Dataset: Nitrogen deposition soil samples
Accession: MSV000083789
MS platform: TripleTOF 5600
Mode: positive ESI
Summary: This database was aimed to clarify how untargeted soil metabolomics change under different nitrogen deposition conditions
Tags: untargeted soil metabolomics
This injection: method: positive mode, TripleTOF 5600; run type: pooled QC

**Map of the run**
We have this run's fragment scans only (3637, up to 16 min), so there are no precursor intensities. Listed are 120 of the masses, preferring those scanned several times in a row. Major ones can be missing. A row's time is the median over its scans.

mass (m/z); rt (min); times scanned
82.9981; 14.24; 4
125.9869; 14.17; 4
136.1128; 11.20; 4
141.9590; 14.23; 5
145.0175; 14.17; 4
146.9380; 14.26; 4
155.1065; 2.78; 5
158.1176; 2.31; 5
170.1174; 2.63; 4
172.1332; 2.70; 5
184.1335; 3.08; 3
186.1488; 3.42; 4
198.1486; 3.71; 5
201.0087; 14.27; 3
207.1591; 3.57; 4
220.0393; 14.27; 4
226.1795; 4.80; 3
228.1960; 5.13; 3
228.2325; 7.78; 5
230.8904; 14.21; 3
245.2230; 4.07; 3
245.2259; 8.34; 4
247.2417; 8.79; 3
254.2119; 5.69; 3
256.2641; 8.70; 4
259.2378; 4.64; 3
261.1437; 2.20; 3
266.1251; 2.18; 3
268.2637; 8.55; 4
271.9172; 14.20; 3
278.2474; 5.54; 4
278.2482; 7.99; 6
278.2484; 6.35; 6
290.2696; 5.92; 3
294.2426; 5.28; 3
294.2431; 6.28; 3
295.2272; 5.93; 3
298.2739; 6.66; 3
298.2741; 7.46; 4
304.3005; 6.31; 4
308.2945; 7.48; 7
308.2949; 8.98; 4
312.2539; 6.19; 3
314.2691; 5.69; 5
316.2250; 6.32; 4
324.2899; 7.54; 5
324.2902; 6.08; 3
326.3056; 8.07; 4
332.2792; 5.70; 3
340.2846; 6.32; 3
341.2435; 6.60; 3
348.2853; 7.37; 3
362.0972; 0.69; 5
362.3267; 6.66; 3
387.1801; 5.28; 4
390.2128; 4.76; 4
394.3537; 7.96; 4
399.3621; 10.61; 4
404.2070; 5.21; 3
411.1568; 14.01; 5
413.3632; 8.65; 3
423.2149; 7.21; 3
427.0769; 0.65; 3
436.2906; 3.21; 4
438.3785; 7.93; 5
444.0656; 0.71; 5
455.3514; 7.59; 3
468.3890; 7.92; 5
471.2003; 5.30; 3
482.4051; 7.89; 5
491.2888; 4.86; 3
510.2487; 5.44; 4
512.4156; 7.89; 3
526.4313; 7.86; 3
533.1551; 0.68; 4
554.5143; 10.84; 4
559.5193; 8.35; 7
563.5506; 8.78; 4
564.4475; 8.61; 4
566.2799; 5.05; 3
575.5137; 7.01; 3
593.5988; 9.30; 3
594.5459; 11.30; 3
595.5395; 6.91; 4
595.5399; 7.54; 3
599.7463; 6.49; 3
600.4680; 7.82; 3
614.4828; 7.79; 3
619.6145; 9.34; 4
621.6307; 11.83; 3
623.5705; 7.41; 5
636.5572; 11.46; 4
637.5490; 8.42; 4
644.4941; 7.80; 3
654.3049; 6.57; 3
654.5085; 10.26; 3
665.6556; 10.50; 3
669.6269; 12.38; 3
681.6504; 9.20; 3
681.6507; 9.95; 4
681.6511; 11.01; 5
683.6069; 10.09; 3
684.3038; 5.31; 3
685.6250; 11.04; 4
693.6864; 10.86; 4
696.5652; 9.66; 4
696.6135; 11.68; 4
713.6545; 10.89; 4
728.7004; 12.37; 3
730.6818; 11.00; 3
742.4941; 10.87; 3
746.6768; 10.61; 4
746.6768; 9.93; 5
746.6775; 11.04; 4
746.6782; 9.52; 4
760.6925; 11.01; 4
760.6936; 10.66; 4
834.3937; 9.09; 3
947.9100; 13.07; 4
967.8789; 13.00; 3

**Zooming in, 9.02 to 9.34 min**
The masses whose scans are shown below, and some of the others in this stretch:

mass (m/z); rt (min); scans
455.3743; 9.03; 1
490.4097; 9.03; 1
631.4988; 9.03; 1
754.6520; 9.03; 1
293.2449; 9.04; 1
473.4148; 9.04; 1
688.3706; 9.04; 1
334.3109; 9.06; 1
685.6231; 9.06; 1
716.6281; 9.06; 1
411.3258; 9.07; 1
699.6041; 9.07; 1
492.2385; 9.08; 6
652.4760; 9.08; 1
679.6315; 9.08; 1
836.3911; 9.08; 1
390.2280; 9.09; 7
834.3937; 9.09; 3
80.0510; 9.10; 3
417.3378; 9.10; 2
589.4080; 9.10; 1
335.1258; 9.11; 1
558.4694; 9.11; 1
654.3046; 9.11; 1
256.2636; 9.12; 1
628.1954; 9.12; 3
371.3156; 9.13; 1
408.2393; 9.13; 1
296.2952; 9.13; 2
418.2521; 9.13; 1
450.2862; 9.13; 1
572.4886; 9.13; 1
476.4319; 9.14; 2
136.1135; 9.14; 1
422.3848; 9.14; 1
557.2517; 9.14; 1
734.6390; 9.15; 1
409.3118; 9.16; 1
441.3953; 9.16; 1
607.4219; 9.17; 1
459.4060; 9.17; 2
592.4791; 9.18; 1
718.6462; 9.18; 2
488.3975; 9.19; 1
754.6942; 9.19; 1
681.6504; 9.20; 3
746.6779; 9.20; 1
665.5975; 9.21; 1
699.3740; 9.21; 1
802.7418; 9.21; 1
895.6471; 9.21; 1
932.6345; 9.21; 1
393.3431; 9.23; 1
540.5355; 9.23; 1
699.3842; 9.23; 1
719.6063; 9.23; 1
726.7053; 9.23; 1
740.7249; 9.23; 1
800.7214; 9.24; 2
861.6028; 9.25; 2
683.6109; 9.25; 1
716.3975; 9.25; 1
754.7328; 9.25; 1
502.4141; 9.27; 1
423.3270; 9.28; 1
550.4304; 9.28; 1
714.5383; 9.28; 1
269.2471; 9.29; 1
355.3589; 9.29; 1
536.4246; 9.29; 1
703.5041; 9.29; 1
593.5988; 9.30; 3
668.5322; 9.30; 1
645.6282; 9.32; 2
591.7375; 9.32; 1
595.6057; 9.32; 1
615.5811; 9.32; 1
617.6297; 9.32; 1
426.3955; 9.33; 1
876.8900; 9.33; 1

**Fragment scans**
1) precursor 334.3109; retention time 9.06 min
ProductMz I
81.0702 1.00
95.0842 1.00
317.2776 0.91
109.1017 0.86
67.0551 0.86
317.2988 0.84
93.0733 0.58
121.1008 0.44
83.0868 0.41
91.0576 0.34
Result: Tentative composition C22H40NO+. A better scan would help confirm this.

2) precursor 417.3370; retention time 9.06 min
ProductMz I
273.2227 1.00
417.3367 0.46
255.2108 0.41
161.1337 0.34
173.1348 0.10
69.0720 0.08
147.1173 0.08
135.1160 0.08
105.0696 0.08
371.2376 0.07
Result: [M+H]+, C27H44O3, C12(C)CCC(O)CC1CCC1C2CCC2(C)C1CC1OC3(CCC(C)CO3)C(C)C12, Tigogenin [level 2]. Belongs to Lipids and lipid-like molecules > Prenol lipids.
Peak formulas, by exact mass: m/z 105.0696 C8H9+ | m/z 135.1160 C10H15+ | m/z 147.1173 C11H15+ | m/z 161.1337 C12H17+ | m/z 255.2108 C19H27+ | m/z 273.2227 C19H29O+ | m/z 417.3367 C27H45O3+ precursor

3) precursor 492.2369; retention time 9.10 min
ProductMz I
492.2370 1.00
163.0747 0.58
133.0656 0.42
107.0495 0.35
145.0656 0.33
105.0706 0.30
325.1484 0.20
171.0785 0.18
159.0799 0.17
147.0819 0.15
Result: Ion formula C29H34NO6+; adduct and structure open. (p = 0.99).
Peak formulas, by exact mass: m/z 105.0706 C8H9+ | m/z 107.0495 C7H7O+ | m/z 133.0656 C9H9O+ | m/z 145.0656 C10H9O+ | m/z 147.0819 C10H11O+ | m/z 159.0799 C11H11O+ | m/z 163.0747 C10H11O2+ | m/z 325.1484 C23H19NO+• | m/z 492.2370 C29H34NO6+ precursor

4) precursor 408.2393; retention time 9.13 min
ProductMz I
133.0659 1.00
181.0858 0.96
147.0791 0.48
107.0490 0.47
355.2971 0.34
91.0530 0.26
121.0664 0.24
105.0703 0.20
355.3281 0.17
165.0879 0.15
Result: Ion formula C22H34NO6+; adduct and structure open. Another ion of the same compound would help confirm this. (p = 0.90).
Peak formulas, by exact mass: m/z 105.0703 C8H9+ | m/z 107.0490 C7H7O+ | m/z 133.0659 C9H9O+ | m/z 181.0858 C10H13O3+

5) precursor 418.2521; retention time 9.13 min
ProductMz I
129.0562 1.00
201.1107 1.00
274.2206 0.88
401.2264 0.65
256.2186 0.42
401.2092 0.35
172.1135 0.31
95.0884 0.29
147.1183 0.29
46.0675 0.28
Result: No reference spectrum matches. No formula scored well. Precursor loses NH3 to 401.2264. By mass alone: 172.1135 C12H14N+, 147.1183 C11H15+.

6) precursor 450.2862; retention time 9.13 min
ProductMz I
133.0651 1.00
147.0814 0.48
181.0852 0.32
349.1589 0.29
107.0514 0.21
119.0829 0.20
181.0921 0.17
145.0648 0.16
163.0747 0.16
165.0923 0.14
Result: C25H40NO6+; most likely C25H36O6 as [M+NH4]+. No structure assigned. (p = 0.97). Class: Benzene and substituted derivatives.
Peak formulas, by exact mass: m/z 133.0651 C9H9O+ | m/z 145.0648 C10H9O+ | m/z 147.0814 C10H11O+ | m/z 163.0747 C10H11O2+ | m/z 165.0923 C10H13O2+ | m/z 181.0852 C10H13O3+

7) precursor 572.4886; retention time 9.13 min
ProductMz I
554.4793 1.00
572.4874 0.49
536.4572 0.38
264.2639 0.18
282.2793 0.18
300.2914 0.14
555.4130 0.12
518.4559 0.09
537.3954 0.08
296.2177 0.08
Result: Tentatively the lipid Cer 33:1;O5 (C33H65NO6, [M+H]+). A better scan would help confirm this. (p = 0.56).
Peak formulas, by exact mass: m/z 282.2793 C18H36NO+ | m/z 300.2914 C18H38NO2+ | m/z 518.4559 C33H60NO3+ (loss of 3 H2O) | m/z 554.4793 C33H64NO5+ (loss of H2O) | m/z 572.4874 C33H66NO6+ precursor

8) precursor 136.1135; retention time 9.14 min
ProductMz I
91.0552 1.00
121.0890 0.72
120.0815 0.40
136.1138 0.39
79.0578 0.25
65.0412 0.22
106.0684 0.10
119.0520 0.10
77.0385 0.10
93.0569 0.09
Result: Ion formula C9H14N+; adduct and structure open. (p = 1.00).
Peak formulas, by exact mass: m/z 77.0385 C6H5+ (loss of C3H9N) | m/z 91.0552 C7H7+ (loss of C2H7N) | m/z 120.0815 C8H10N+ (loss of CH4) | m/z 121.0890 C8H11N+• | m/z 136.1138 C9H14N+ precursor

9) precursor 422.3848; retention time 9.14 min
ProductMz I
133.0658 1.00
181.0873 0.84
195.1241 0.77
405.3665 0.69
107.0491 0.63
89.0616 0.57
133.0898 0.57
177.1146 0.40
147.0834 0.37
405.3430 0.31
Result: C23H52NO5+; most likely C23H48O5 as [M+NH4]+. No structure assigned.

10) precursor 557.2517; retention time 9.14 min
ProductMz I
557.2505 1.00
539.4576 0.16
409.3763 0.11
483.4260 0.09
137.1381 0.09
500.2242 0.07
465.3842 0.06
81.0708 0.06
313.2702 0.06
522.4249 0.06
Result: Tentative composition C32H38NaO7+. Another ion of the same compound would help confirm this.

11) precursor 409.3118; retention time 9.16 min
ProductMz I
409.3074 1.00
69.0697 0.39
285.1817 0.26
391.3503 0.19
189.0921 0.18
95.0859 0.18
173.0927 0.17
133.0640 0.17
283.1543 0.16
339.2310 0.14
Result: Tentative composition C28H41O2+. This spectrum alone may not be enough to confirm it.

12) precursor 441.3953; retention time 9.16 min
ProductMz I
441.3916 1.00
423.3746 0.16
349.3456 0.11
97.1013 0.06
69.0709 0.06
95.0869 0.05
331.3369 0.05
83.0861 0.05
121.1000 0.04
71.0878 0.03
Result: Ion formula C27H53O4+; adduct and structure open. (p = 0.99). Class: Glycerolipids.
Peak formulas, by exact mass: m/z 69.0709 C5H9+ | m/z 83.0861 C6H11+ | m/z 95.0869 C7H11+ | m/z 97.1013 C7H13+ | m/z 121.1000 C9H13+ | m/z 331.3369 C24H43+ | m/z 349.3456 C24H45O+ (loss of C3H8O3) | m/z 441.3916 C27H53O4+ precursor

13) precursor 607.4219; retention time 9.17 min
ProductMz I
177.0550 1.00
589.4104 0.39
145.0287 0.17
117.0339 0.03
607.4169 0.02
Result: C35H59O8+; most likely C35H58O8 as [M+H]+. No structure assigned. (p = 1.00). Class: Cinnamic acids and derivatives.
Peak formulas, by exact mass: m/z 145.0287 C9H5O2+ | m/z 177.0550 C10H9O3+ | m/z 589.4104 C35H57O7+ (loss of H2O) | m/z 607.4169 C35H59O8+ precursor
Chance of each structure for C35H58O8 [M+H]+: 13% COc1cc(C=CC(=O)OCC(O)COC(=O)CCCCCCCCCCCCCCCCCCCCCO)ccc1O (in silico) | 9% COc1cc(C=CC(=O)OCCCCCCCCCCCCCCCCCCCCCC(=O)OCC(O)CO)ccc1O (in silico) | 78% none of these

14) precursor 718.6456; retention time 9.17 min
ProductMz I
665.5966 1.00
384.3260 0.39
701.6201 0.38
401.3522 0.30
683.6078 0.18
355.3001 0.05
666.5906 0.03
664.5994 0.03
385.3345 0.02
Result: C44H84N3O4+; most likely C44H80N2O4 as [M+NH4]+. No structure assigned. (p = 0.72).
Peak formulas, by exact mass: m/z 355.3001 C25H39O+ | m/z 384.3260 C26H42NO+ | m/z 401.3522 C26H45N2O+ | m/z 665.5966 C44H77N2O2+ (loss of 2 H2O + NH3) | m/z 683.6078 C44H79N2O3+ (loss of H2O + NH3) | m/z 701.6201 C44H81N2O4+ (loss of NH3)

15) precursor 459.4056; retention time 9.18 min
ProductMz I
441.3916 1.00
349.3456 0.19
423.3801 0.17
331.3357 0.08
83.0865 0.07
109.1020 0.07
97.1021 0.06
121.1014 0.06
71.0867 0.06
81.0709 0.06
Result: Likely the lipid MG 24:0;O (C27H54O5, [M+H]+). (p = 0.70).
Peak formulas, by exact mass: m/z 71.0867 C5H11+ | m/z 81.0709 C6H9+ | m/z 83.0865 C6H11+ | m/z 97.1021 C7H13+ | m/z 109.1020 C8H13+ | m/z 121.1014 C9H13+ | m/z 331.3357 C24H43+ | m/z 349.3456 C24H45O+ | m/z 441.3916 C27H53O4+ (loss of H2O)

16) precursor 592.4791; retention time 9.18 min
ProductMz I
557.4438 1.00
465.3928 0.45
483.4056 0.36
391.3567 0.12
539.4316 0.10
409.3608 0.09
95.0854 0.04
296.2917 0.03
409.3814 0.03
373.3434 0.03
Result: Tentatively bis[(2S)-2,3-dihydroxypropyl] hexacosanedioate, O=C(CCCCCCCCCCCCCCCCCCCCCCCCC(=O)OCC(O)CO)OCC(O)CO or a related isomer (C32H62O8, [M+NH4]+). (p = 0.52). Class: Glycerolipids.
Peak formulas, by exact mass: m/z 465.3928 C29H53O4+ | m/z 483.4056 C29H55O5+ | m/z 539.4316 C32H59O6+ (loss of 2 H2O + NH3) | m/z 557.4438 C32H61O7+ (loss of H2O + NH3)

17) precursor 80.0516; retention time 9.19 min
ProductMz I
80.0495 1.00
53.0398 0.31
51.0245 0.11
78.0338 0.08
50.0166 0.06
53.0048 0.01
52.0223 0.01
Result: Ion formula C5H6N+; adduct and structure open. (p = 0.91). Class: Pyridines and derivatives.
Peak formulas, by exact mass: m/z 53.0398 C4H5+ (loss of HCN) | m/z 80.0495 C5H6N+ precursor

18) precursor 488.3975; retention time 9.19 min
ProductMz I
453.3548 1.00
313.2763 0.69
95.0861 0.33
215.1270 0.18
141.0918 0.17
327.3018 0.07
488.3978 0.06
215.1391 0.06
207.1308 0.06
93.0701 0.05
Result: Tentative composition C27H54NO6+.
Peak formulas, by exact mass: m/z 93.0701 C7H9+ | m/z 95.0861 C7H11+ | m/z 141.0918 C8H13O2+ | m/z 215.1270 C11H19O4+ | m/z 313.2763 C19H37O3+ | m/z 453.3548 C27H49O5+ (loss of H2O + NH3) | m/z 488.3978 C27H54NO6+ precursor

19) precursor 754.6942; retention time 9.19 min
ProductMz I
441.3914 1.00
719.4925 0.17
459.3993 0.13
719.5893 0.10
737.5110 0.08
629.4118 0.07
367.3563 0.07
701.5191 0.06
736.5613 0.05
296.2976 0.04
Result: Tentative composition C46H92NO6+.
Peak formulas, by exact mass: m/z 367.3563 C24H47O2+ | m/z 441.3914 C27H53O4+

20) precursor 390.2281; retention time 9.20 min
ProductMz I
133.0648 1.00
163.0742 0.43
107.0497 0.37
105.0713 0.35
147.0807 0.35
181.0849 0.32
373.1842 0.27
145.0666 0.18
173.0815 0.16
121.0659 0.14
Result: Ion formula C22H32NO5+; adduct and structure open. (p = 0.99).
Peak formulas, by exact mass: m/z 107.0497 C7H7O+ | m/z 121.0659 C8H9O+ | m/z 133.0648 C9H9O+ | m/z 147.0807 C10H11O+ | m/z 173.0815 C8H13O4+ | m/z 181.0849 C10H13O3+

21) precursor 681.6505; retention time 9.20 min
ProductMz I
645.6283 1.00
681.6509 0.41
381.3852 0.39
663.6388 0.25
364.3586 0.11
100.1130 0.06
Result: Ion formula C42H85N2O4+; adduct and structure open. (p = 0.98). Class: Fatty Acyls.
Peak formulas, by exact mass: m/z 100.1130 C6H14N+ | m/z 364.3586 C24H46NO+ | m/z 381.3852 C24H49N2O+ | m/z 645.6283 C42H81N2O2+ (loss of 2 H2O) | m/z 663.6388 C42H83N2O3+ (loss of H2O) | m/z 681.6509 C42H85N2O4+ precursor

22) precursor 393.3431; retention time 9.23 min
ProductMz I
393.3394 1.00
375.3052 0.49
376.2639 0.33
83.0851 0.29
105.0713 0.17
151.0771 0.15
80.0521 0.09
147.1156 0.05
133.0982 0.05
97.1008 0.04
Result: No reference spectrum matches. No formula scored well. By mass alone: 97.1008 C7H13+, 83.0851 C6H11+.

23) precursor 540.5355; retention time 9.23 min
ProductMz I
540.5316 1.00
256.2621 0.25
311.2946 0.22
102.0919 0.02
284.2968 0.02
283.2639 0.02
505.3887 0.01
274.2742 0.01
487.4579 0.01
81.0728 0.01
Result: Ion formula C34H70NO3+; adduct and structure open. (p = 0.99).
Peak formulas, by exact mass: m/z 102.0919 C5H12NO+ | m/z 256.2621 C16H34NO+ | m/z 274.2742 C16H36NO2+ | m/z 283.2639 C18H35O2+ | m/z 284.2968 C18H38NO+ | m/z 311.2946 C20H39O2+ | m/z 540.5316 C34H70NO3+ precursor

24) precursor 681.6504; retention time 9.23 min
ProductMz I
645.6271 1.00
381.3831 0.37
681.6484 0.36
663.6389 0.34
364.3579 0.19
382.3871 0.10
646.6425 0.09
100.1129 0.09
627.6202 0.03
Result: Ion formula C42H85N2O4+; adduct and structure open. (p = 0.98). Class: Fatty Acyls.
Peak formulas, by exact mass: m/z 100.1129 C6H14N+ | m/z 364.3579 C24H46NO+ | m/z 381.3831 C24H49N2O+ | m/z 645.6271 C42H81N2O2+ (loss of 2 H2O) | m/z 663.6389 C42H83N2O3+ (loss of H2O) | m/z 681.6484 C42H85N2O4+ precursor

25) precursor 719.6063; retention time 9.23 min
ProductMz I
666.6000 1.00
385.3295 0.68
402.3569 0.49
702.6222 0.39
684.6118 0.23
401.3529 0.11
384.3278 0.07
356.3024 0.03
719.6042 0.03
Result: Tentative composition C42H84KN2O4+. Another ion of the same compound would help confirm this.

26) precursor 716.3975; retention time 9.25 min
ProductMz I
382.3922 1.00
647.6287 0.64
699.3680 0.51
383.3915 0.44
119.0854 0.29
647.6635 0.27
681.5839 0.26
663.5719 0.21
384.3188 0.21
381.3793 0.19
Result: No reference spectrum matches. No formula scored well. Precursor loses NH3 to 699.3680. By mass alone: 119.0854 C9H11+.

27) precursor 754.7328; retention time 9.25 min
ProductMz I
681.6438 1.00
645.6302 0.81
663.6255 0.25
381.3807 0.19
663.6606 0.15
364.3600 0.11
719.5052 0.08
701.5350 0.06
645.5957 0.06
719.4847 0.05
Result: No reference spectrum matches. Ranked ion formulas (unconfirmed): C47H96NO5+ 0.17.

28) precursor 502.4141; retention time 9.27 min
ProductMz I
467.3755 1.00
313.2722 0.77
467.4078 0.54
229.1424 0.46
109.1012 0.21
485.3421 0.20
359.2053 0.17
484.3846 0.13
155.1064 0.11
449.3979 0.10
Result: Tentative composition C28H56NO6+.
Peak formulas, by exact mass: m/z 109.1012 C8H13+ | m/z 155.1064 C9H15O2+ | m/z 229.1424 C12H21O4+ | m/z 313.2722 C19H37O3+ | m/z 467.3755 C28H51O5+ (loss of H2O + NH3)

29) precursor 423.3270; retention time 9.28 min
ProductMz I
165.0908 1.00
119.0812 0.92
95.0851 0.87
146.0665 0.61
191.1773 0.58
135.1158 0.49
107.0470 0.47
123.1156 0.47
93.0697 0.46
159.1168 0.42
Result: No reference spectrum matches. No formula scored well. By mass alone: 159.1168 C12H15+, 119.0812 C4H11N2O2+, 93.0697 C7H9+.

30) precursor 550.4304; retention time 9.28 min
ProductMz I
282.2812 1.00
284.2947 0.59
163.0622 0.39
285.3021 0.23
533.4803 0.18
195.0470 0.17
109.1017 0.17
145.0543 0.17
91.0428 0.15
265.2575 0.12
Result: Ion formula C29H60NO8+; adduct and structure open. A better scan would help confirm this. (p = 0.91).
Peak formulas, by exact mass: m/z 109.1017 C8H13+ | m/z 163.0622 C9H9NO2+• | m/z 282.2812 C18H36NO+ | m/z 284.2947 C18H38NO+

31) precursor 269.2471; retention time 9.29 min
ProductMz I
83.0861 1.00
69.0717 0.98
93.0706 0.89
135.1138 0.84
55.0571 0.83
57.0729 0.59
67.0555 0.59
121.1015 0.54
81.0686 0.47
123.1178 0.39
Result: Ion formula C17H33O2+; adduct and structure open. A better scan would help confirm this.

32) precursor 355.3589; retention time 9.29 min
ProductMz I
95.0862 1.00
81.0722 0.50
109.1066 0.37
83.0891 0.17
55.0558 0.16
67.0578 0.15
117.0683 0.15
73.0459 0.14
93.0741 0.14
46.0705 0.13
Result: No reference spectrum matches. No formula scored well. By mass alone: 95.0862 C7H11+.

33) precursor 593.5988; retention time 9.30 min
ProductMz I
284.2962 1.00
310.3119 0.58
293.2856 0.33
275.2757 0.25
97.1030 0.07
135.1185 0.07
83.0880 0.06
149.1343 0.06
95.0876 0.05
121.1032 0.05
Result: Tentative composition C38H77N2O2+. (p = 0.86).
Peak formulas, by exact mass: m/z 275.2757 C20H35+ | m/z 284.2962 C18H38NO+ | m/z 293.2856 C20H37O+ | m/z 310.3119 C20H40NO+

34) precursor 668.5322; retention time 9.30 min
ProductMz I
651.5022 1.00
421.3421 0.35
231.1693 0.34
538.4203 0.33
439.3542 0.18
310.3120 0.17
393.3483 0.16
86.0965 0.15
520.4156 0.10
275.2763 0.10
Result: C36H70N5O6+; most likely C36H66N4O6 as [M+NH4]+. No structure assigned. (p = 0.97).
Peak formulas, by exact mass: m/z 86.0965 C5H12N+ | m/z 310.3120 C20H40NO+ | m/z 393.3483 C24H45N2O2+ | m/z 439.3542 C25H47N2O4+ | m/z 538.4203 C30H56N3O5+ | m/z 651.5022 C36H67N4O6+ (loss of NH3)

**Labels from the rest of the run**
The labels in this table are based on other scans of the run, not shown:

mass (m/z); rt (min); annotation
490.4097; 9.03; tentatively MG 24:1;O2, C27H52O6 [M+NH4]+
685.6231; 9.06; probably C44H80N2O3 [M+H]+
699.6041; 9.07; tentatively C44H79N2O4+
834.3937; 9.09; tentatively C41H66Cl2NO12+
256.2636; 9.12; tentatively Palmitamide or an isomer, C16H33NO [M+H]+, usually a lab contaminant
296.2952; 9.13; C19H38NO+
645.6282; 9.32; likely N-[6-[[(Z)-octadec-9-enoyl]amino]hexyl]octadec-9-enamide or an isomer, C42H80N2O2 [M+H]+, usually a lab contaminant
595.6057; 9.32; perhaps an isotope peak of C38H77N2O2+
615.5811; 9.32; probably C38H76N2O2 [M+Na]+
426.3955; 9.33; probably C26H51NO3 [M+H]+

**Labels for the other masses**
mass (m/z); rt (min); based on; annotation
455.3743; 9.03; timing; probably [M+H-H2O]+ of the molecule that gives 490.4097 (tentatively MG 24:1;O2)
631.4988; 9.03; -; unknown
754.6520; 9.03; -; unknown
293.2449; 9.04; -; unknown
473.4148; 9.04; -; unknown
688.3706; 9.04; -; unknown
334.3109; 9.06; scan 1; tentatively C22H40NO+
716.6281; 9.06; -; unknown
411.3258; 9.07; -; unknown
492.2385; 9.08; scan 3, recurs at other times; C29H34NO6+ (perhaps background, or a peak's tail)
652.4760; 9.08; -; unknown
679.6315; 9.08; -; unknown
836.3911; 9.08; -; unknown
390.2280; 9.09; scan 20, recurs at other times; C22H32NO5+ (perhaps background, or a peak's tail)
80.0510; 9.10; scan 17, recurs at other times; C5H6N+ (perhaps background, or a peak's tail)
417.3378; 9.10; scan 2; putatively Tigogenin, C27H44O3 [M+H]+
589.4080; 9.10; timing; probably [M+H-H2O]+ of the molecule that gives 607.4219 (C35H58O8)
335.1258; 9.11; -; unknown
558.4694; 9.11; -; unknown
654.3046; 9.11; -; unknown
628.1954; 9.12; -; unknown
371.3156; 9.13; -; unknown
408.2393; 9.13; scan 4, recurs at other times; probably C22H34NO6+ (perhaps background, or a peak's tail)
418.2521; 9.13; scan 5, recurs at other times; unknown (perhaps background, or a peak's tail)
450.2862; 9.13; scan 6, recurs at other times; probably C25H36O6 [M+NH4]+ (perhaps background, or a peak's tail)
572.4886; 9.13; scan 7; tentatively Cer 33:1;O5, C33H65NO6 [M+H]+
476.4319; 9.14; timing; probably [M+NH4]+ of the molecule that gives 459.4060 (likely MG 24:0;O)
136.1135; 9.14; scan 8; C9H14N+
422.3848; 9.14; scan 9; probably C23H48O5 [M+NH4]+
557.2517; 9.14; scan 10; tentatively C32H38NaO7+
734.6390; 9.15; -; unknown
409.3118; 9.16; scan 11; tentatively C28H41O2+
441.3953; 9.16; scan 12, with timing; probably [M+H-H2O]+ of the molecule that gives 459.4060 (likely MG 24:0;O)
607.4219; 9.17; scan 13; probably C35H58O8 [M+H]+
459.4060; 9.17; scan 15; likely MG 24:0;O, C27H54O5 [M+H]+
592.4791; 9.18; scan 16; tentatively bis[(2S)-2,3-dihydroxypropyl] hexacosanedioate or an isomer, C32H62O8 [M+NH4]+
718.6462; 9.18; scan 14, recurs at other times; probably C44H80N2O4 [M+NH4]+ (perhaps background, or a peak's tail)
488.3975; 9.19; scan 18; tentatively C27H54NO6+
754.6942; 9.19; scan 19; tentatively C46H92NO6+
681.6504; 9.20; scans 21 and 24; C42H85N2O4+
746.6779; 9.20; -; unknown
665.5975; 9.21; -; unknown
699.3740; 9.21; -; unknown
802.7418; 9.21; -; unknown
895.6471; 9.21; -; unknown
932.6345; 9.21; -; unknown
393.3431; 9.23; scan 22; unknown
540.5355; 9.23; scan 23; C34H70NO3+
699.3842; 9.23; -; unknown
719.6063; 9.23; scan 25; tentatively C42H84KN2O4+
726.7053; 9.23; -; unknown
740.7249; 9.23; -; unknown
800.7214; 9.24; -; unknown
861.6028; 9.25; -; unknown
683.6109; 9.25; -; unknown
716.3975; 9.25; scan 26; unknown
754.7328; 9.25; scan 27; unknown
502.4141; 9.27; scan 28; tentatively C28H56NO6+
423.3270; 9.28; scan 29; unknown
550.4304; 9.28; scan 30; probably C29H60NO8+
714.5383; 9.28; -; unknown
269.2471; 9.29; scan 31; probably C17H33O2+
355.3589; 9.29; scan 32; unknown
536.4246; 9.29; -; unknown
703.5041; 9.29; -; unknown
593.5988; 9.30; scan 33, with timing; probably [M+H]+ of the molecule that gives 615.5811 (C38H76N2O2)
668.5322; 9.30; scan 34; probably C36H66N4O6 [M+NH4]+
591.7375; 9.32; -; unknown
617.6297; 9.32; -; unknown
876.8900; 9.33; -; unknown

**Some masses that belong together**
- At 9.03 min, 2 masses probably come from one molecule, tentatively MG 24:1;O2 (C27H52O6): 490.4097 [M+NH4]+ and 455.3743 [M+H-H2O]+.
- At 9.17 min, 2 masses probably come from one molecule, C35H58O8: 607.4219 [M+H]+ and 589.4080 [M+H-H2O]+.
- At 9.17 min, 3 masses probably come from one molecule, likely MG 24:0;O (C27H54O5): 459.4060 [M+H]+, 476.4319 [M+NH4]+ and 441.3953 [M+H-H2O]+.
- At 9.32 min, 2 masses probably come from one molecule, C38H76N2O2: 615.5811 [M+Na]+ and 593.5988 [M+H]+.